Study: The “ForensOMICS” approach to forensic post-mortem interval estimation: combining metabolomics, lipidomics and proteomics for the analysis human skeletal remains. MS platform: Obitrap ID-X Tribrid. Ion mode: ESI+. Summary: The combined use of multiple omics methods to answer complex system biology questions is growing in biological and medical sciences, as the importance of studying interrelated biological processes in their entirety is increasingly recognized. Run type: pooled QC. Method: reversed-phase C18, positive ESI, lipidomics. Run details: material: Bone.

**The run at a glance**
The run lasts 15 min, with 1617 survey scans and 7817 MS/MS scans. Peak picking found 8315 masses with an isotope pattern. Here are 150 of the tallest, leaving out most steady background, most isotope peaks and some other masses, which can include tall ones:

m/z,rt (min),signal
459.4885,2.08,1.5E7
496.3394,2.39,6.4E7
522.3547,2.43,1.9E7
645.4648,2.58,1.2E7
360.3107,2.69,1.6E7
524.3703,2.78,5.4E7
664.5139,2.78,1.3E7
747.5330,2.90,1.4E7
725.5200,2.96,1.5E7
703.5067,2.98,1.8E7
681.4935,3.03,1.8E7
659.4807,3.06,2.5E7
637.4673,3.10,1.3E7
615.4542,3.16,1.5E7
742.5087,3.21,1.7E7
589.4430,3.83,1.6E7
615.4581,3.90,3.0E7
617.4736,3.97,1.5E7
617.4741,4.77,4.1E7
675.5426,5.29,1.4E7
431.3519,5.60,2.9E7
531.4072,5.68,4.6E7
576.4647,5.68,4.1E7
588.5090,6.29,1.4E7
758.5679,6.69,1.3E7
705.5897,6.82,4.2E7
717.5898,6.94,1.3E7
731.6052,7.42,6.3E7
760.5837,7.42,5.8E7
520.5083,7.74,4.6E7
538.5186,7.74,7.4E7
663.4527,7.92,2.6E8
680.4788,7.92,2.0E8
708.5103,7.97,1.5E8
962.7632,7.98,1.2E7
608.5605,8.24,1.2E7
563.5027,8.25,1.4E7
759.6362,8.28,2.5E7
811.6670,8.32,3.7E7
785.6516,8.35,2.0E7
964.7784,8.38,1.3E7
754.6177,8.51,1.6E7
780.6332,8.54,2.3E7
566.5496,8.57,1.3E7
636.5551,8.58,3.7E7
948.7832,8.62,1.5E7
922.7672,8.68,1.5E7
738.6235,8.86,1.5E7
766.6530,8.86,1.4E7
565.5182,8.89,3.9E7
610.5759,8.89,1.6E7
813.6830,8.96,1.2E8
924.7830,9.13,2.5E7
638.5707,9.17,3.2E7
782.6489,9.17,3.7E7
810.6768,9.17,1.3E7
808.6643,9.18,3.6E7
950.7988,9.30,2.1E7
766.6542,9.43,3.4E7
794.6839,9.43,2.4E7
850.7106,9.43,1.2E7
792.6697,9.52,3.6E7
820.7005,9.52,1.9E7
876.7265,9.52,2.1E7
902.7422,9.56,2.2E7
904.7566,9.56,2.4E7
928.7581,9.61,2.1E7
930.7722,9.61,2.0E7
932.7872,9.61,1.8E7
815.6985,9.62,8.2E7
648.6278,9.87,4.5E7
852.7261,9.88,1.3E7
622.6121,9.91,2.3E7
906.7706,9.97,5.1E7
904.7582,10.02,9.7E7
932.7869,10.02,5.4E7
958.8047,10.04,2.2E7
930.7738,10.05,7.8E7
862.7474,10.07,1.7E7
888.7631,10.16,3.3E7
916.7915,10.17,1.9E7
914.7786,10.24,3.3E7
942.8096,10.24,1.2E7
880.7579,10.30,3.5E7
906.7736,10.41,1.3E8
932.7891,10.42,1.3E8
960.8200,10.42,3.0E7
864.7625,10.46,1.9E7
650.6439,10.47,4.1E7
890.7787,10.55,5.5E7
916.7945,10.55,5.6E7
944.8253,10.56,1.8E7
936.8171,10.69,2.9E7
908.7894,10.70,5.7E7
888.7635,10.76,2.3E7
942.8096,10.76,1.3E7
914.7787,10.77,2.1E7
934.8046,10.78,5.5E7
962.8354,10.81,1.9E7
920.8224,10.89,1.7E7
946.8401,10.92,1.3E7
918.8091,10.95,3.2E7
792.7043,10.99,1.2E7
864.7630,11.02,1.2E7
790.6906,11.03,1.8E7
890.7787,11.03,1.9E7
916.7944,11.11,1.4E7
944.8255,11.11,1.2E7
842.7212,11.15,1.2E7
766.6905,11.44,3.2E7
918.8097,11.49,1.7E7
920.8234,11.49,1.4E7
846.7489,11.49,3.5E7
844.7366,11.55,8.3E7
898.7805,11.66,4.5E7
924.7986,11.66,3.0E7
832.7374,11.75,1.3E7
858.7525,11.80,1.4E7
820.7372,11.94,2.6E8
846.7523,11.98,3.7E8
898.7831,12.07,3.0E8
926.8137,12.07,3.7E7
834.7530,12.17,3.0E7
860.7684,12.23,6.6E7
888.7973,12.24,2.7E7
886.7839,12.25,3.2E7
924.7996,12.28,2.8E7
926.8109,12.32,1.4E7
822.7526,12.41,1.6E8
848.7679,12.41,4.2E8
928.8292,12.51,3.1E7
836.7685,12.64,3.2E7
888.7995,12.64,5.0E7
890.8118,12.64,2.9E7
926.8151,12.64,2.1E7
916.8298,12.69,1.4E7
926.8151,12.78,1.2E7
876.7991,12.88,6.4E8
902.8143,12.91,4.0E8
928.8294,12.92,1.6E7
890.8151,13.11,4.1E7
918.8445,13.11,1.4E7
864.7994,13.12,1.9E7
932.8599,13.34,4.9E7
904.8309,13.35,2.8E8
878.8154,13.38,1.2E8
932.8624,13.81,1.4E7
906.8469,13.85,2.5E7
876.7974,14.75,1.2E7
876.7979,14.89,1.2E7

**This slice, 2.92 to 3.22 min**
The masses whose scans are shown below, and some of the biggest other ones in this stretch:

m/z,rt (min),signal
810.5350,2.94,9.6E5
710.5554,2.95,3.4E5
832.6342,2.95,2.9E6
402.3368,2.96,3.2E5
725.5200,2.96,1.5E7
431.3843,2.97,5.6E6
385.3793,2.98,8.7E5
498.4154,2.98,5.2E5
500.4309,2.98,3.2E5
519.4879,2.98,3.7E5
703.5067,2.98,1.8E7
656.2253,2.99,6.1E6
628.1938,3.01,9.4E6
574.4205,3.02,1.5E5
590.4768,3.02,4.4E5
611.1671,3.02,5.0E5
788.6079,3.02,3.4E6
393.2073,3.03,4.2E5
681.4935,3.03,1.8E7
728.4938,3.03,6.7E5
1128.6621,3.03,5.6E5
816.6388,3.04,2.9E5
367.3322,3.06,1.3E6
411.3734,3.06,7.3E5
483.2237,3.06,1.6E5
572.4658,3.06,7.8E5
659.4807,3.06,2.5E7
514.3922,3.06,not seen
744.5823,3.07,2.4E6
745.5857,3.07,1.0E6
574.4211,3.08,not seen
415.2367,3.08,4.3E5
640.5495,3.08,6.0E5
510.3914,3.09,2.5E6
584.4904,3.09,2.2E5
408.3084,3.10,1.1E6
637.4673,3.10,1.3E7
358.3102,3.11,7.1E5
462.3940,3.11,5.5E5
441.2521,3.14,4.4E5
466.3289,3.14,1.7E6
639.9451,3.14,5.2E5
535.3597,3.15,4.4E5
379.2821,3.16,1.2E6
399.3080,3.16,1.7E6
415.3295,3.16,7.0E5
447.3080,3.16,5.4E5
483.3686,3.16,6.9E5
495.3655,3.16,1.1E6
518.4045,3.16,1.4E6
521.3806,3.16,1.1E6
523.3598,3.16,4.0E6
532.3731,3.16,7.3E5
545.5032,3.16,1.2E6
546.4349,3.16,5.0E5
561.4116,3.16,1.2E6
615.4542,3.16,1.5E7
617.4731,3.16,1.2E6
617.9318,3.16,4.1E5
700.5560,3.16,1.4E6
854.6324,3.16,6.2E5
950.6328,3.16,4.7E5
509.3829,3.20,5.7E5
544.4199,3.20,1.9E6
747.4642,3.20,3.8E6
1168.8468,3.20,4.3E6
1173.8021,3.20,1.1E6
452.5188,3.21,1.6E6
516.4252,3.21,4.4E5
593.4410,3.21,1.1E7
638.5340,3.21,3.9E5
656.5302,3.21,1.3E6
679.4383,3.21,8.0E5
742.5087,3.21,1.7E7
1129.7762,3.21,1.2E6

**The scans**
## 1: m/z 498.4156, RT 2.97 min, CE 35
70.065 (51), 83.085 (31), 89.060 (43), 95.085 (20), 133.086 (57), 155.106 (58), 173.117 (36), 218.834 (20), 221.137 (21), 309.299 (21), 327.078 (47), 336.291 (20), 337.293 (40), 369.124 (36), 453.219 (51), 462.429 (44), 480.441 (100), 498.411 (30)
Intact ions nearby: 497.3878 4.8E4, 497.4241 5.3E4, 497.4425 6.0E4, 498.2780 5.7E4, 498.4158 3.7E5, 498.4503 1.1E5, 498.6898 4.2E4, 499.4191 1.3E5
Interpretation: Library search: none. No formula scored well. Small ions: 173.117 C9H17O3+, 155.106 C9H15O2+, 133.086 C6H13O3+, 95.085 C7H11+, 89.060 C4H9O2+, 83.085 C6H11+, 70.065 C4H8N+.

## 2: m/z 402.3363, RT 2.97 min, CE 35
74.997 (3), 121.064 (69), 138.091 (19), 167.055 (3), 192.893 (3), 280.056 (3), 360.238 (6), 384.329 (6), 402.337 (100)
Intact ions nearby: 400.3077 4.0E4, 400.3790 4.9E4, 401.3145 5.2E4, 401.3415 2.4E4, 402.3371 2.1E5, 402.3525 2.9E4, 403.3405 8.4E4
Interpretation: The ion is C26H44NO2+. Likely class: Phenols.
Peak assignments: 121.064: C8H9O+; 138.091: C8H12NO+; 402.337: C26H44NO2+ precursor

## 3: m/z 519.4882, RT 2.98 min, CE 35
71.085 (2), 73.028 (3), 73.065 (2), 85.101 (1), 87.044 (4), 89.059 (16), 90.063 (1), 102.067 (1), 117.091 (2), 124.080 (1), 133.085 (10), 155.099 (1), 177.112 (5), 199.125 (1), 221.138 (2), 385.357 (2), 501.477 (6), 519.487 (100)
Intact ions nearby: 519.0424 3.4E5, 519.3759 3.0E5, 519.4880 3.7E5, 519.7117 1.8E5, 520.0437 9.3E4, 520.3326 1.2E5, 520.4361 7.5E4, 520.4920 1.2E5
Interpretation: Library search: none. No formula scored well. Neutral losses: H2O to 501.477. Small ions: 133.085 C6H13O3+, 117.091 C6H13O2+, 89.059 C4H9O2+, 87.044 C4H7O2+, 85.101 C6H13+, 73.065 C4H9O+, 73.028 C3H5O2+, 71.085 C5H11+. The spectrum may be mixed.

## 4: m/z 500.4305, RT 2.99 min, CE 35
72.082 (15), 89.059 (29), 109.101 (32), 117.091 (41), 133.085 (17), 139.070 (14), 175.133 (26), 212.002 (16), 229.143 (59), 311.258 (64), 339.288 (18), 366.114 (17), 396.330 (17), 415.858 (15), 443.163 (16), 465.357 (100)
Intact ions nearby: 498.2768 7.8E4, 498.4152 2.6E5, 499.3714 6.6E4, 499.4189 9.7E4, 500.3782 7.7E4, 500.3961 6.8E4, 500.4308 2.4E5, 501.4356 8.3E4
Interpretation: Tentative composition C29H58NO5+. This scan alone may not settle the call.
Peak assignments: 109.101: C8H13+; 117.091: C6H13O2+; 175.133: C9H19O3+; 229.143: C12H21O4+; 311.258: C19H35O3+; 339.288: C21H39O3+

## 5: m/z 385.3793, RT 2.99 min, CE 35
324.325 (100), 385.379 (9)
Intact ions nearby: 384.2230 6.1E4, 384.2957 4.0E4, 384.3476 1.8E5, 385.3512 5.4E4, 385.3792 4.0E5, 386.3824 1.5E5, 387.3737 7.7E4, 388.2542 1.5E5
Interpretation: [M+H]+ of C23H48N2O2; a weak lead is N,N-dimethyl-3-(octadecanoylamino)propan-1-amine oxide, CCCCCCCCCCCCCCCCCC(=O)NCCC[N+](C)(C)[O-] or something close to it. This scan alone may not settle the call.
Peak assignments: 324.325: C21H42NO+; 385.379: C23H49N2O2+ precursor

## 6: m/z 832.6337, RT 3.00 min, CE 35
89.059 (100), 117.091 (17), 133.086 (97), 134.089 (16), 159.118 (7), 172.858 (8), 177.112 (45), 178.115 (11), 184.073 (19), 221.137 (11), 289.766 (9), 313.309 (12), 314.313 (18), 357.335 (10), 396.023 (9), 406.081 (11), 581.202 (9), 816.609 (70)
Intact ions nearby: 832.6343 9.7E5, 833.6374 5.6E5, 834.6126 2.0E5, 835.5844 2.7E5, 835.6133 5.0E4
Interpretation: [M+NH4]+ of C42H86O14; a weak lead is CCCCCCCCCCCCCCCCOCCOCCOCCOCCOCCOCCOCCOCCOCCOCCOCCOCCOCCO or something close to it. Likely class: Organooxygen compounds.
Peak assignments: 89.059: C4H9O2+; 117.091: C6H13O2+; 133.086: C6H13O3+; 177.112: C8H17O4+; 221.137: C10H21O5+; 313.309: C20H41O2+; 357.335: C22H45O3+

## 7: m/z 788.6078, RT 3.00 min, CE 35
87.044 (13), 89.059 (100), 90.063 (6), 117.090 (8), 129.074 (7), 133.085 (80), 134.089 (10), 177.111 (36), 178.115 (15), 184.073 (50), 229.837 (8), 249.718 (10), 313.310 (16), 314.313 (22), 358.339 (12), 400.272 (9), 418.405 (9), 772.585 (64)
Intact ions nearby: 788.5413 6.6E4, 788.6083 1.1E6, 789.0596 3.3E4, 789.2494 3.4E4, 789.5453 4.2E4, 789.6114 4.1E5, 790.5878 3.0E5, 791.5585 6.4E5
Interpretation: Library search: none. No formula scored well. Small ions: 133.085 C6H13O3+, 117.090 C6H13O2+, 89.059 C4H9O2+, 87.044 C4H7O2+.

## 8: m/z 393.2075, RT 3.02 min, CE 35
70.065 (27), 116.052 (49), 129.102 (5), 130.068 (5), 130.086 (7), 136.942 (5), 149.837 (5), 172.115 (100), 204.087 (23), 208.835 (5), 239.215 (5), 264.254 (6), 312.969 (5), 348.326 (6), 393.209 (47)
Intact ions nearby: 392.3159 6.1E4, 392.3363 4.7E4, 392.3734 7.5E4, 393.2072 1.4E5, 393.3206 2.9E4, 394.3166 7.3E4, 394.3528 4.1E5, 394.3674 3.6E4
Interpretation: Ion C18H37N2OS3+, likely [M+H]+ of C18H36N2OS3; structure open.
Chance of each structure for C18H36N2OS3 [M+H]+: CCCCN(CCCC)C(=O)SSC(=S)N(CCCC)CCCC (in silico) 10%; CCCCN(CCCC)C(=S)S(=O)C(=S)N(CCCC)CCCC (in silico) 5%; not listed 85%
Peak assignments: 70.065: C4H8N+; 116.052: C5H10NS+; 129.102: C6H13N2O+; 130.068: C6H12NS+; 172.115: C9H18NS+; 204.087: C9H18NS2+; 393.209: C18H37N2OS3+ precursor

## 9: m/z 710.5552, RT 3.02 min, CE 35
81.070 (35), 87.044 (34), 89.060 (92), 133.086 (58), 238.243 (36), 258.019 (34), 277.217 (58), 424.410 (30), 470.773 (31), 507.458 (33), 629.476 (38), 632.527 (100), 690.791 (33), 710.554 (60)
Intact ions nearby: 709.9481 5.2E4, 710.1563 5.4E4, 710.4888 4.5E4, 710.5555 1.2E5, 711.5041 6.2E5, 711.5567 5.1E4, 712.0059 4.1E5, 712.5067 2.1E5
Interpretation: Tentative composition C41H76NO8+. The spectrum may be mixed.

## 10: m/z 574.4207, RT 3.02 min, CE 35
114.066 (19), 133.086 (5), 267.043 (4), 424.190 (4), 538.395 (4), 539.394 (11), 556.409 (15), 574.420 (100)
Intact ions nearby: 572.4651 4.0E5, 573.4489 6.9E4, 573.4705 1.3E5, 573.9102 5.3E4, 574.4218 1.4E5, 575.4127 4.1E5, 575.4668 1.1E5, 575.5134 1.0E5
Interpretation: Tentative composition C33H56N3O5+. This scan alone may not settle the call.
Peak assignments: 114.066: C4H8N3O+; 556.409: C33H54N3O4+; 574.420: C33H56N3O5+ precursor

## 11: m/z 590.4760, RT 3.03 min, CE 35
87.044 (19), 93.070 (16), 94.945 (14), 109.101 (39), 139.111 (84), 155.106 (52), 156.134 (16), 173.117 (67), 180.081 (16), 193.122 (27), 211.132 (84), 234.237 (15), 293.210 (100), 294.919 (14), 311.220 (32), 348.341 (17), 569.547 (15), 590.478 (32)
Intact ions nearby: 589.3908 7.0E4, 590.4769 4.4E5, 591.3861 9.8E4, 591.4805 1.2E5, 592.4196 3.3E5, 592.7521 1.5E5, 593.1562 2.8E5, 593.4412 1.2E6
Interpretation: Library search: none. Ranked ion formulas (unconfirmed): C36H64NO5+ 0.87. If C36H64NO5+: assigned product ions: 311.220 C18H31O4+, 293.210 C18H29O3+, 211.132 C12H19O3+, 193.122 C12H17O2+, 180.081 C13H10N+, 173.117 C9H17O3+, 155.106 C9H15O2+, 139.111 C9H15O+, 109.101 C8H13+, 93.070 C7H9+, 87.044 C4H7O2+.

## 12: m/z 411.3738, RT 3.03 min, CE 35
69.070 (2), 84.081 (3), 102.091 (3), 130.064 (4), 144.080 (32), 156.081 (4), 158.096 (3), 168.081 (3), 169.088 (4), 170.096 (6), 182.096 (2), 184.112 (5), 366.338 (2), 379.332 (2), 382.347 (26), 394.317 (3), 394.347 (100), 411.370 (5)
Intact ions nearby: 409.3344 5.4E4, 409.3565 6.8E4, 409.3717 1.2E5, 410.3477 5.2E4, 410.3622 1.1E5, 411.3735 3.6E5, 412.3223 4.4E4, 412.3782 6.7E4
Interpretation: Ion C28H47N2+, likely [M+H]+ of C28H46N2; structure open. Likely class: Indoles and derivatives.
Chance of each structure for C28H46N2 [M+H]+: 1-heptadecyl-2,3,4,9-tetrahydro-1H-pyrido[3,4-b]indole, CCCCCCCCCCCCCCCCCC1NCCc2c1[nH]c1ccccc21 45%; CCCCCCCCCCCCCCCCC1(C)NCCc2c1[nH]c1ccccc21 (in silico) 3%; not listed 52%
Peak assignments: 130.064: C9H8N+; 144.080: C10H10N+; 156.081: C11H10N+; 170.096: C12H12N+; 184.112: C13H14N+; 382.347: C27H44N+; 394.347: C28H44N+; 411.370: C28H47N2+ precursor

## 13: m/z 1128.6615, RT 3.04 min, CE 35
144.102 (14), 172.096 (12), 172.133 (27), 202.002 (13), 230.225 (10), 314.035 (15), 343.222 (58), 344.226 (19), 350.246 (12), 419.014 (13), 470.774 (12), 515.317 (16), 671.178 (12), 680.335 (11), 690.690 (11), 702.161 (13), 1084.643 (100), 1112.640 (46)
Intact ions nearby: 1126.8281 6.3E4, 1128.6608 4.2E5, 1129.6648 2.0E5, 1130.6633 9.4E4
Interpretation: [M+NH4]+ of C54H90N6O18; a weak lead is valinomycin, CC1OC(=O)C(C(C)C)N=C(O)C(C(C)C)OC(=O)C(C(C)C)N=C(O)C(C)OC(=O)C(C(C)C)N=C(O)C(C(C)C)OC(=O)C(C(C)C)N=C(O)C(C)OC(=O)C(C(C)C)N=C(O)C(C(C)C)OC(=O)C(C(C)C)N=C1O or something close to it.
Chance of each structure for C54H90N6O18 [M+NH4]+: valinomycin, CC1OC(=O)C(C(C)C)N=C(O)C(C(C)C)OC(=O)C(C(C)C)N=C(O)C(C)OC(=O)C(C(C)C)N=C(O)C(C(C)C)OC(=O)C(C(C)C)N=C(O)C(C)OC(=O)C(C(C)C)N=C(O)C(C(C)C)OC(=O)C(C(C)C)N=C1O 34%; CC1OC(=O)C(C(C)C)NC(=O)C(C(C)C)NC(=O)C(C(C)C)OC(=O)C(C)OC(=O)C(C(C)C)NC(=O)C(C(C)C)OC(=O)C(C(C)C)NC(=O)C(C)OC(=O)C(C(C)C)NC(=O)C(C(C)C)OC(=O)C(C(C)C)NC1=O 5%; not listed 61%
Peak assignments: 144.102: C7H14NO2+; 172.096: C8H14NO3+; 172.133: C9H18NO2+; 350.246: C24H32NO+; 671.178: C29H35O18+; 690.690: C49H88N+; 1084.643: C53H92N6O17+•; 1112.640: C54H92N6O18+•

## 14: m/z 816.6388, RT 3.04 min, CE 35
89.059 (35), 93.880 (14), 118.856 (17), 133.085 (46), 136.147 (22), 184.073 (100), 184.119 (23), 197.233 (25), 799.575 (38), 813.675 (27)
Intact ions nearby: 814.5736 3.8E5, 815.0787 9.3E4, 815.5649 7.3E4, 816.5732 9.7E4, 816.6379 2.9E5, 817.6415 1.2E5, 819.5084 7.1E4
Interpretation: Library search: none. No formula scored well. Small ions: 133.085 C6H13O3+, 89.059 C4H9O2+.

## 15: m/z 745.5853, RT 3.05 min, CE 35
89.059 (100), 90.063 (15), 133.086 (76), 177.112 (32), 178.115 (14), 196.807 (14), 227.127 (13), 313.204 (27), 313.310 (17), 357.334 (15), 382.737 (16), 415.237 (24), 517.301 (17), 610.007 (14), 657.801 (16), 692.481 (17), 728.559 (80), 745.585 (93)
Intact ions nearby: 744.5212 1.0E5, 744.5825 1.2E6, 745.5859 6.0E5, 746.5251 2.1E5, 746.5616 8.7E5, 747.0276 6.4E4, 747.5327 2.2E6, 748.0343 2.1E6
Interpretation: Tentative composition C38H82NO12+. What was isolated is the M+1 isotope of that ion.

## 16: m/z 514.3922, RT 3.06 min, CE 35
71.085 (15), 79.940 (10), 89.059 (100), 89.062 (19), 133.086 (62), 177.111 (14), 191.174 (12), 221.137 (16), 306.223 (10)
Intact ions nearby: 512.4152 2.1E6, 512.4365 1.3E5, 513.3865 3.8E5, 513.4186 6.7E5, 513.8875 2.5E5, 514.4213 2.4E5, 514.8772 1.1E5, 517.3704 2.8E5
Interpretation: Ion C25H56NO9+, likely [M+NH4]+ of C25H52O9; structure open. Likely class: Organooxygen compounds. This scan alone may not settle the call.
Chance of each structure for C25H52O9 [M+NH4]+: CCCCCCCCCOCCOCCOCCOCCOCCOCCOCCOCCO 44%; not listed 56%
Peak assignments: 71.085: C5H11+; 89.059: C4H9O2+; 133.086: C6H13O3+; 177.111: C8H17O4+; 221.137: C10H21O5+

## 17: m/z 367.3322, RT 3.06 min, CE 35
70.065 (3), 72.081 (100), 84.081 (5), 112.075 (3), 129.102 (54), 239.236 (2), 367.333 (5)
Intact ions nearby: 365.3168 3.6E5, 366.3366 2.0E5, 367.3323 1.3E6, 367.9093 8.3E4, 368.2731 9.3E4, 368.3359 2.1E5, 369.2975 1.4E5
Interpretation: Ion C22H43N2O2+, likely [M+H]+ of C22H42N2O2; structure open.
Chance of each structure for C22H42N2O2 [M+H]+: CCCCCCCCCCCCCCCC(=O)NCC(=O)N1CCCC1 (in silico) 14%; not listed 86%
Peak assignments: 72.081: C4H10N+; 84.081: C5H10N+; 129.102: C6H13N2O+; 367.333: C22H43N2O2+ precursor

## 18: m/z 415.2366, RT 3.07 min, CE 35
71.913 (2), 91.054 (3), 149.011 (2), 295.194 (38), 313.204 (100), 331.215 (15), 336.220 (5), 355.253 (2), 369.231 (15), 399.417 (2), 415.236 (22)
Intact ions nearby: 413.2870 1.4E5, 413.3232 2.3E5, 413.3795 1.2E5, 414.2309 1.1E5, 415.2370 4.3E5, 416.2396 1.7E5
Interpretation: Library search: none. Ranked ion formulas (unconfirmed): C19H35N4O4S+ 0.22. Neutral losses: CH2O2 to 369.231.

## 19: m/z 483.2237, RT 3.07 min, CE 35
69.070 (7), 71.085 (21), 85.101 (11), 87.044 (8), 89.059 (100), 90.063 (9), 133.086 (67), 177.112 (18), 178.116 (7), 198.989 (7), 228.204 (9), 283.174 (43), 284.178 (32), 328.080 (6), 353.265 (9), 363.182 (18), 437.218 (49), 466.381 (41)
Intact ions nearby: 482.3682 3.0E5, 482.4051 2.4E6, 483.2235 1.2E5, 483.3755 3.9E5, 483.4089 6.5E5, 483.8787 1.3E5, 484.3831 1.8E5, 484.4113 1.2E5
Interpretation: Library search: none. No formula scored well. Neutral losses: CH2O2 to 437.218. Small ions: 133.086 C6H13O3+, 89.059 C4H9O2+, 87.044 C4H7O2+, 85.101 C6H13+, 71.085 C5H11+, 69.070 C5H9+. The spectrum may be mixed.

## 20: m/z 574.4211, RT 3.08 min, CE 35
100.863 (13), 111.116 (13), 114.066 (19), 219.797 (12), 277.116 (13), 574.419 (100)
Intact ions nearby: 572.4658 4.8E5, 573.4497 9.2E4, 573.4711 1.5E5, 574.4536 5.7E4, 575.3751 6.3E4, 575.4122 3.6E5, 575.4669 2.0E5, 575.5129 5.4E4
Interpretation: Tentative composition C33H56N3O5+. This scan alone may not settle the call.
Peak assignments: 111.116: C8H15+; 114.066: C4H8N3O+; 277.116: C14H17N2O4+; 574.419: C33H56N3O5+ precursor

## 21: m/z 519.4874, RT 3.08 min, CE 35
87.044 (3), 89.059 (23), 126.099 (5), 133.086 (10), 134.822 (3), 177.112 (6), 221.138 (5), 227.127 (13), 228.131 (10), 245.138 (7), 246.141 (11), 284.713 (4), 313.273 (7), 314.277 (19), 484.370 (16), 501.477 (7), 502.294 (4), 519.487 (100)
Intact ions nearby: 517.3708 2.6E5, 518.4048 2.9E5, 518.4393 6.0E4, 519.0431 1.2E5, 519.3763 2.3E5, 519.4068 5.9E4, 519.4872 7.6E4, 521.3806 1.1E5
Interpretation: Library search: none. No formula scored well. Neutral losses: H2O to 501.477. Small ions: 133.086 C6H13O3+, 89.059 C4H9O2+, 87.044 C4H7O2+. The spectrum may be mixed.

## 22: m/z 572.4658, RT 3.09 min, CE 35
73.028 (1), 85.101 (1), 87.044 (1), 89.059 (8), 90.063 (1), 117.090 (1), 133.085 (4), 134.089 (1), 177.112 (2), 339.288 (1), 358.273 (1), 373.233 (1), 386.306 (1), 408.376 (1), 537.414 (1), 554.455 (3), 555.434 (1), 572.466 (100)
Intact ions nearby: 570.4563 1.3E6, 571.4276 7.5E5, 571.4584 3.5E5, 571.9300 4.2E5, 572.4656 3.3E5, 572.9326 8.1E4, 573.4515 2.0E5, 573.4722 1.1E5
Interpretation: Tentative composition C36H62NO4+. The spectrum may be mixed.
Peak assignments: 73.028: C3H5O2+; 85.101: C6H13+; 87.044: C4H7O2+; 117.090: C6H13O2+; 339.288: C21H39O3+; 358.273: C23H36NO2+; 386.306: C25H40NO2+; 554.455: C36H60NO3+; 572.466: C36H62NO4+ precursor

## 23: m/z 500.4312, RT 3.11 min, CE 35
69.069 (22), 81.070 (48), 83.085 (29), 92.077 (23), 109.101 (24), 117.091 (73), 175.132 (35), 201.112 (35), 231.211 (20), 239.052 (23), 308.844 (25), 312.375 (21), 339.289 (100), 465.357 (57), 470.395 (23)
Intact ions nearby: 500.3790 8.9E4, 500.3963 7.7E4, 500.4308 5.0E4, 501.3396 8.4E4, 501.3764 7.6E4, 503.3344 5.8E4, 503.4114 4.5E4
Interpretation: Tentative composition C29H58NO5+. This scan alone may not settle the call. The spectrum may be mixed.
Peak assignments: 69.069: C5H9+; 81.070: C6H9+; 83.085: C6H11+; 109.101: C8H13+; 117.091: C6H13O2+; 175.132: C9H19O3+; 201.112: C10H17O4+; 339.289: C21H39O3+

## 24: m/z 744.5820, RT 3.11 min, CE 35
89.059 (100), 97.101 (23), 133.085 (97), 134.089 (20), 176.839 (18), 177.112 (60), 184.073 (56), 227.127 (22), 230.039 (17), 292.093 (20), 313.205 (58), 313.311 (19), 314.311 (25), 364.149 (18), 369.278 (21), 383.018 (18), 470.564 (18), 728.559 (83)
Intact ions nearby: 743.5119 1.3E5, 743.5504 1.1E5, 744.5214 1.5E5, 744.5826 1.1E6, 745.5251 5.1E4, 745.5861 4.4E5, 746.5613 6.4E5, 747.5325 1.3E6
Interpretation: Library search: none. No formula scored well. Small ions: 133.085 C6H13O3+, 97.101 C7H13+, 89.059 C4H9O2+.

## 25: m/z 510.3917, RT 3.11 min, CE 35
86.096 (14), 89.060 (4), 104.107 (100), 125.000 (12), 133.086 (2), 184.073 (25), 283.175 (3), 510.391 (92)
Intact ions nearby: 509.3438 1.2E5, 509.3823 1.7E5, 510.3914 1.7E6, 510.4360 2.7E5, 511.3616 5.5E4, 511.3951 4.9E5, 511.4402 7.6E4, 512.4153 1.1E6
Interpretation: Probably LPC O-18:0, C26H56NO6P, as [M+H]+.
Peak assignments: 86.096: C5H12N+; 104.107: C5H14NO+; 125.000: C2H6O4P+; 184.073: C5H15NO4P+; 510.391: C26H57NO6P+ precursor

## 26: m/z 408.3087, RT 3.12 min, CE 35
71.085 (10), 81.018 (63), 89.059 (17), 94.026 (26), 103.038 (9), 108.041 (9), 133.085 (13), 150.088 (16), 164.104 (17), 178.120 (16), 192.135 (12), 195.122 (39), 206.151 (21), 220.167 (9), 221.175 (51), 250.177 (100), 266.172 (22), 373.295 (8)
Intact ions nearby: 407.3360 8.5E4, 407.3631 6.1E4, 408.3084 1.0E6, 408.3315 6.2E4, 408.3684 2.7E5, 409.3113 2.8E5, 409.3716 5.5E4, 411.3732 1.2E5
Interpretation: Tentative composition C22H43NNaO4+.
Peak assignments: 71.085: C5H11+; 94.026: C3H5NNaO+; 103.038: C4H7O3+; 108.041: C4H7NNaO+; 150.088: C7H13NNaO+; 164.104: C8H15NNaO+; 178.120: C9H17NNaO+; 192.135: C10H19NNaO+; 206.151: C11H21NNaO+; 220.167: C12H23NNaO+; 221.175: C11H25O4+; 250.177: C13H25NNaO2+; 266.172: C13H25NNaO3+

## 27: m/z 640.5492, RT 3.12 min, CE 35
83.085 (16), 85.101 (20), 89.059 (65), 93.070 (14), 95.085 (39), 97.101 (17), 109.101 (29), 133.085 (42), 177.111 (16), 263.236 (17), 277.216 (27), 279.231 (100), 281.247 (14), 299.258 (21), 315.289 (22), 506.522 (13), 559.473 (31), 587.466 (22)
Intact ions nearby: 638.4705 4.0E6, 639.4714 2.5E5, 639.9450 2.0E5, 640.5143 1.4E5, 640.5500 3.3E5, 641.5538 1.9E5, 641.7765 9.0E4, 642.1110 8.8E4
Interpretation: Tentative composition C38H74NO6+. The spectrum may be mixed.
Chance of each structure for C38H70O6 [M+NH4]+: CCCCCCC(O)CC=CCCCCCCCC(=O)OCCOC(=O)CCCCCCCC=CCC(O)CCCCCC 15%; not listed 85%
Peak assignments: 83.085: C6H11+; 85.101: C6H13+; 93.070: C7H9+; 95.085: C7H11+; 97.101: C7H13+; 109.101: C8H13+; 263.236: C18H31O+; 277.216: C18H29O2+; 279.231: C18H31O2+; 281.247: C18H33O2+; 299.258: C18H35O3+; 315.289: C19H39O3+

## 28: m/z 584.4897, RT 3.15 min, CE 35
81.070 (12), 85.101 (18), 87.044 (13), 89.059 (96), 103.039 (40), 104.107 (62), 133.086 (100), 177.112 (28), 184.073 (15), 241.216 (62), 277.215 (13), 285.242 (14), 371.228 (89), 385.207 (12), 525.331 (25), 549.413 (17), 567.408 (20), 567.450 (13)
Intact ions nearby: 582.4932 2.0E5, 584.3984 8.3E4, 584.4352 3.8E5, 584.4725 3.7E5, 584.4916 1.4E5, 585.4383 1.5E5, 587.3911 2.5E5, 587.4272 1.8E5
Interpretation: Tentative composition C31H68NO8+. What was isolated is the M+2 isotope of that ion. The spectrum may be mixed.

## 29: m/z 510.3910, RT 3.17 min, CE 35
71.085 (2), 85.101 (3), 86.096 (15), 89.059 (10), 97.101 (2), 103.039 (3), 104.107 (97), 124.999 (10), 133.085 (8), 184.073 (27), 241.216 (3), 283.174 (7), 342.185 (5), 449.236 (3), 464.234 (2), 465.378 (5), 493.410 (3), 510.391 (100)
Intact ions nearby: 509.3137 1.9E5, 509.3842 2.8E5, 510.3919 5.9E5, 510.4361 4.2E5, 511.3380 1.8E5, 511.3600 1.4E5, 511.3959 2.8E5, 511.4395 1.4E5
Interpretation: Ion C26H57NO6P+, likely [M+H]+ of C26H56NO6P; structure open. Likely class: Glycerophospholipids.
Peak assignments: 86.096: C5H12N+; 104.107: C5H14NO+; 124.999: C2H6O4P+; 184.073: C5H15NO4P+; 510.391: C26H57NO6P+ precursor

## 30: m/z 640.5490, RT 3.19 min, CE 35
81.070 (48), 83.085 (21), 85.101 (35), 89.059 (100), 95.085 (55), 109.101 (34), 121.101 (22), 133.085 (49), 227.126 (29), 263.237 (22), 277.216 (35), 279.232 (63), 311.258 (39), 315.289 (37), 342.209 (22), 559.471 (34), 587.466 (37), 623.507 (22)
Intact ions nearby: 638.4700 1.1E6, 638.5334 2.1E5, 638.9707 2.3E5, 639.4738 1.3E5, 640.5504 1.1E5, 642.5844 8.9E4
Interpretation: Tentative composition C38H74NO6+.
Chance of each structure for C38H70O6 [M+NH4]+: CCCCCCC(O)CC=CCCCCCCCC(=O)OCCOC(=O)CCCCCCCC=CCC(O)CCCCCC 15%; not listed 85%
Peak assignments: 81.070: C6H9+; 83.085: C6H11+; 85.101: C6H13+; 95.085: C7H11+; 109.101: C8H13+; 121.101: C9H13+; 227.126: C12H19O4+; 263.237: C18H31O+; 277.216: C18H29O2+; 279.232: C18H31O2+; 311.258: C19H35O3+; 315.289: C19H39O3+; 559.471: C36H63O4+

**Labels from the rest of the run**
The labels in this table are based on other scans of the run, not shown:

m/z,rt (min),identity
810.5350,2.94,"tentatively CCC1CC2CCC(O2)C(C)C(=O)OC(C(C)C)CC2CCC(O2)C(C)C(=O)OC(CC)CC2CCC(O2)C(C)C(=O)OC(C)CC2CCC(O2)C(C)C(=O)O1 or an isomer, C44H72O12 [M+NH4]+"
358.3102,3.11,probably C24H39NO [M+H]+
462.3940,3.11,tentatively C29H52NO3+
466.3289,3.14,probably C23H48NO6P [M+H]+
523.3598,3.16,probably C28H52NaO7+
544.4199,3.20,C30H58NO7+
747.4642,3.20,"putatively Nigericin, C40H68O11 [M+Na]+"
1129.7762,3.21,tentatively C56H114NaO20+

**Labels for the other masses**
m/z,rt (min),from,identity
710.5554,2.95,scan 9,tentatively C41H76NO8+ (the spectrum may be mixed)
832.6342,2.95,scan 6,"tentatively CCCCCCCCCCCCCCCCOCCOCCOCCOCCOCCOCCOCCOCCOCCOCCOCCOCCOCCO or an isomer, C42H86O14 [M+NH4]+, usually a lab contaminant"
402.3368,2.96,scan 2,C26H44NO2+
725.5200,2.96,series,"likely an ethoxylated polymer, in a series with steps of C2H4O"
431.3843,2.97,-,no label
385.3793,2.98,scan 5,"tentatively N,N-dimethyl-3-(octadecanoylamino)propan-1-amine oxide or an isomer, C23H48N2O2 [M+H]+, usually a lab contaminant"
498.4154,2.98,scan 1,no label
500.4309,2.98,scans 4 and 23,tentatively C29H58NO5+
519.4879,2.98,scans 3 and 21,no label
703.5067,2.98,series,"likely an ethoxylated polymer, in a series with steps of C2H4O"
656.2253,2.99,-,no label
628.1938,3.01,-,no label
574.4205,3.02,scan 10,tentatively C33H56N3O5+
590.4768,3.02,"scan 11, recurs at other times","no label (perhaps background, or a peak's tail)"
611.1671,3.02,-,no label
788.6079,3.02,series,"likely an ethoxylated polymer, in a series with steps of C2H4O"
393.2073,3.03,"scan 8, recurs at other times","probably C18H36N2OS3 [M+H]+ (perhaps background, or a peak's tail)"
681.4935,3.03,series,"likely an ethoxylated polymer, in a series with steps of C2H4O"
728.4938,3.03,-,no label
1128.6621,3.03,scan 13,"tentatively valinomycin or an isomer, C54H90N6O18 [M+NH4]+"
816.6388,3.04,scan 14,no label
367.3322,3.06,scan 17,probably C22H42N2O2 [M+H]+
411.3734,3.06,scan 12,probably C28H46N2 [M+H]+
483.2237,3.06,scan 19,no label
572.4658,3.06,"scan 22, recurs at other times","tentatively C36H62NO4+ (the spectrum may be mixed) (perhaps background, or a peak's tail)"
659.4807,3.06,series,"likely an ethoxylated polymer, in a series with steps of C2H4O"
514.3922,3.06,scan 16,"probably C25H52O9 [M+NH4]+ (not in the survey scan, so doubtful)"
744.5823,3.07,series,"likely an ethoxylated polymer, in a series with steps of C2H4O"
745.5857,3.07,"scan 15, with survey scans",probably an isotope peak of 744.5823
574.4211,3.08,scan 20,"tentatively C33H56N3O5+ (not in the survey scan, so doubtful)"
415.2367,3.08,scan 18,no label
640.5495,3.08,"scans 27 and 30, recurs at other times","tentatively C38H74NO6+ (the spectrum may be mixed) (perhaps background, or a peak's tail)"
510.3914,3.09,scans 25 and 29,"likely LPC O-18:0, C26H56NO6P [M+H]+"
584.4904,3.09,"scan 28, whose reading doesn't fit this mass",no label
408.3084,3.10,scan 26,tentatively C22H43NNaO4+
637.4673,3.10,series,"likely an ethoxylated polymer, in a series with steps of C2H4O"
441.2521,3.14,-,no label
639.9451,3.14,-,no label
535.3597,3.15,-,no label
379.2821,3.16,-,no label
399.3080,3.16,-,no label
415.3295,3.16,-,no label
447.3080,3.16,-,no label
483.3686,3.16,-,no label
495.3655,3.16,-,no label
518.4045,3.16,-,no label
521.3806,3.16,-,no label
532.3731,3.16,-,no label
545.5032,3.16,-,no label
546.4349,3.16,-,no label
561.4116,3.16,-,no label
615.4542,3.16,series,"likely an ethoxylated polymer, in a series with steps of C2H4O"
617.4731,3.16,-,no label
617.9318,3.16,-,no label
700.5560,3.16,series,"likely an ethoxylated polymer, in a series with steps of C2H4O"
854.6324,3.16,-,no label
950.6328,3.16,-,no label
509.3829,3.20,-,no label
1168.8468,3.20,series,"likely an ethoxylated polymer, in a series with steps of C2H4O"
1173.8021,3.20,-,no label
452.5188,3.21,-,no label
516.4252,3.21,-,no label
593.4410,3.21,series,"likely an ethoxylated polymer, in a series with steps of C2H4O"
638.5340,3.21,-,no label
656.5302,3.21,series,"likely an ethoxylated polymer, in a series with steps of C2H4O"
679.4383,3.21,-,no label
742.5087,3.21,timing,probably [M+NH4]+ of the molecule that gives 747.4642 (putatively Nigericin)

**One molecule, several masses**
- At 3.20 min, 2 masses probably come from one molecule, putatively Nigericin (C40H68O11): 747.4642 [M+Na]+ and 742.5087 [M+NH4]+.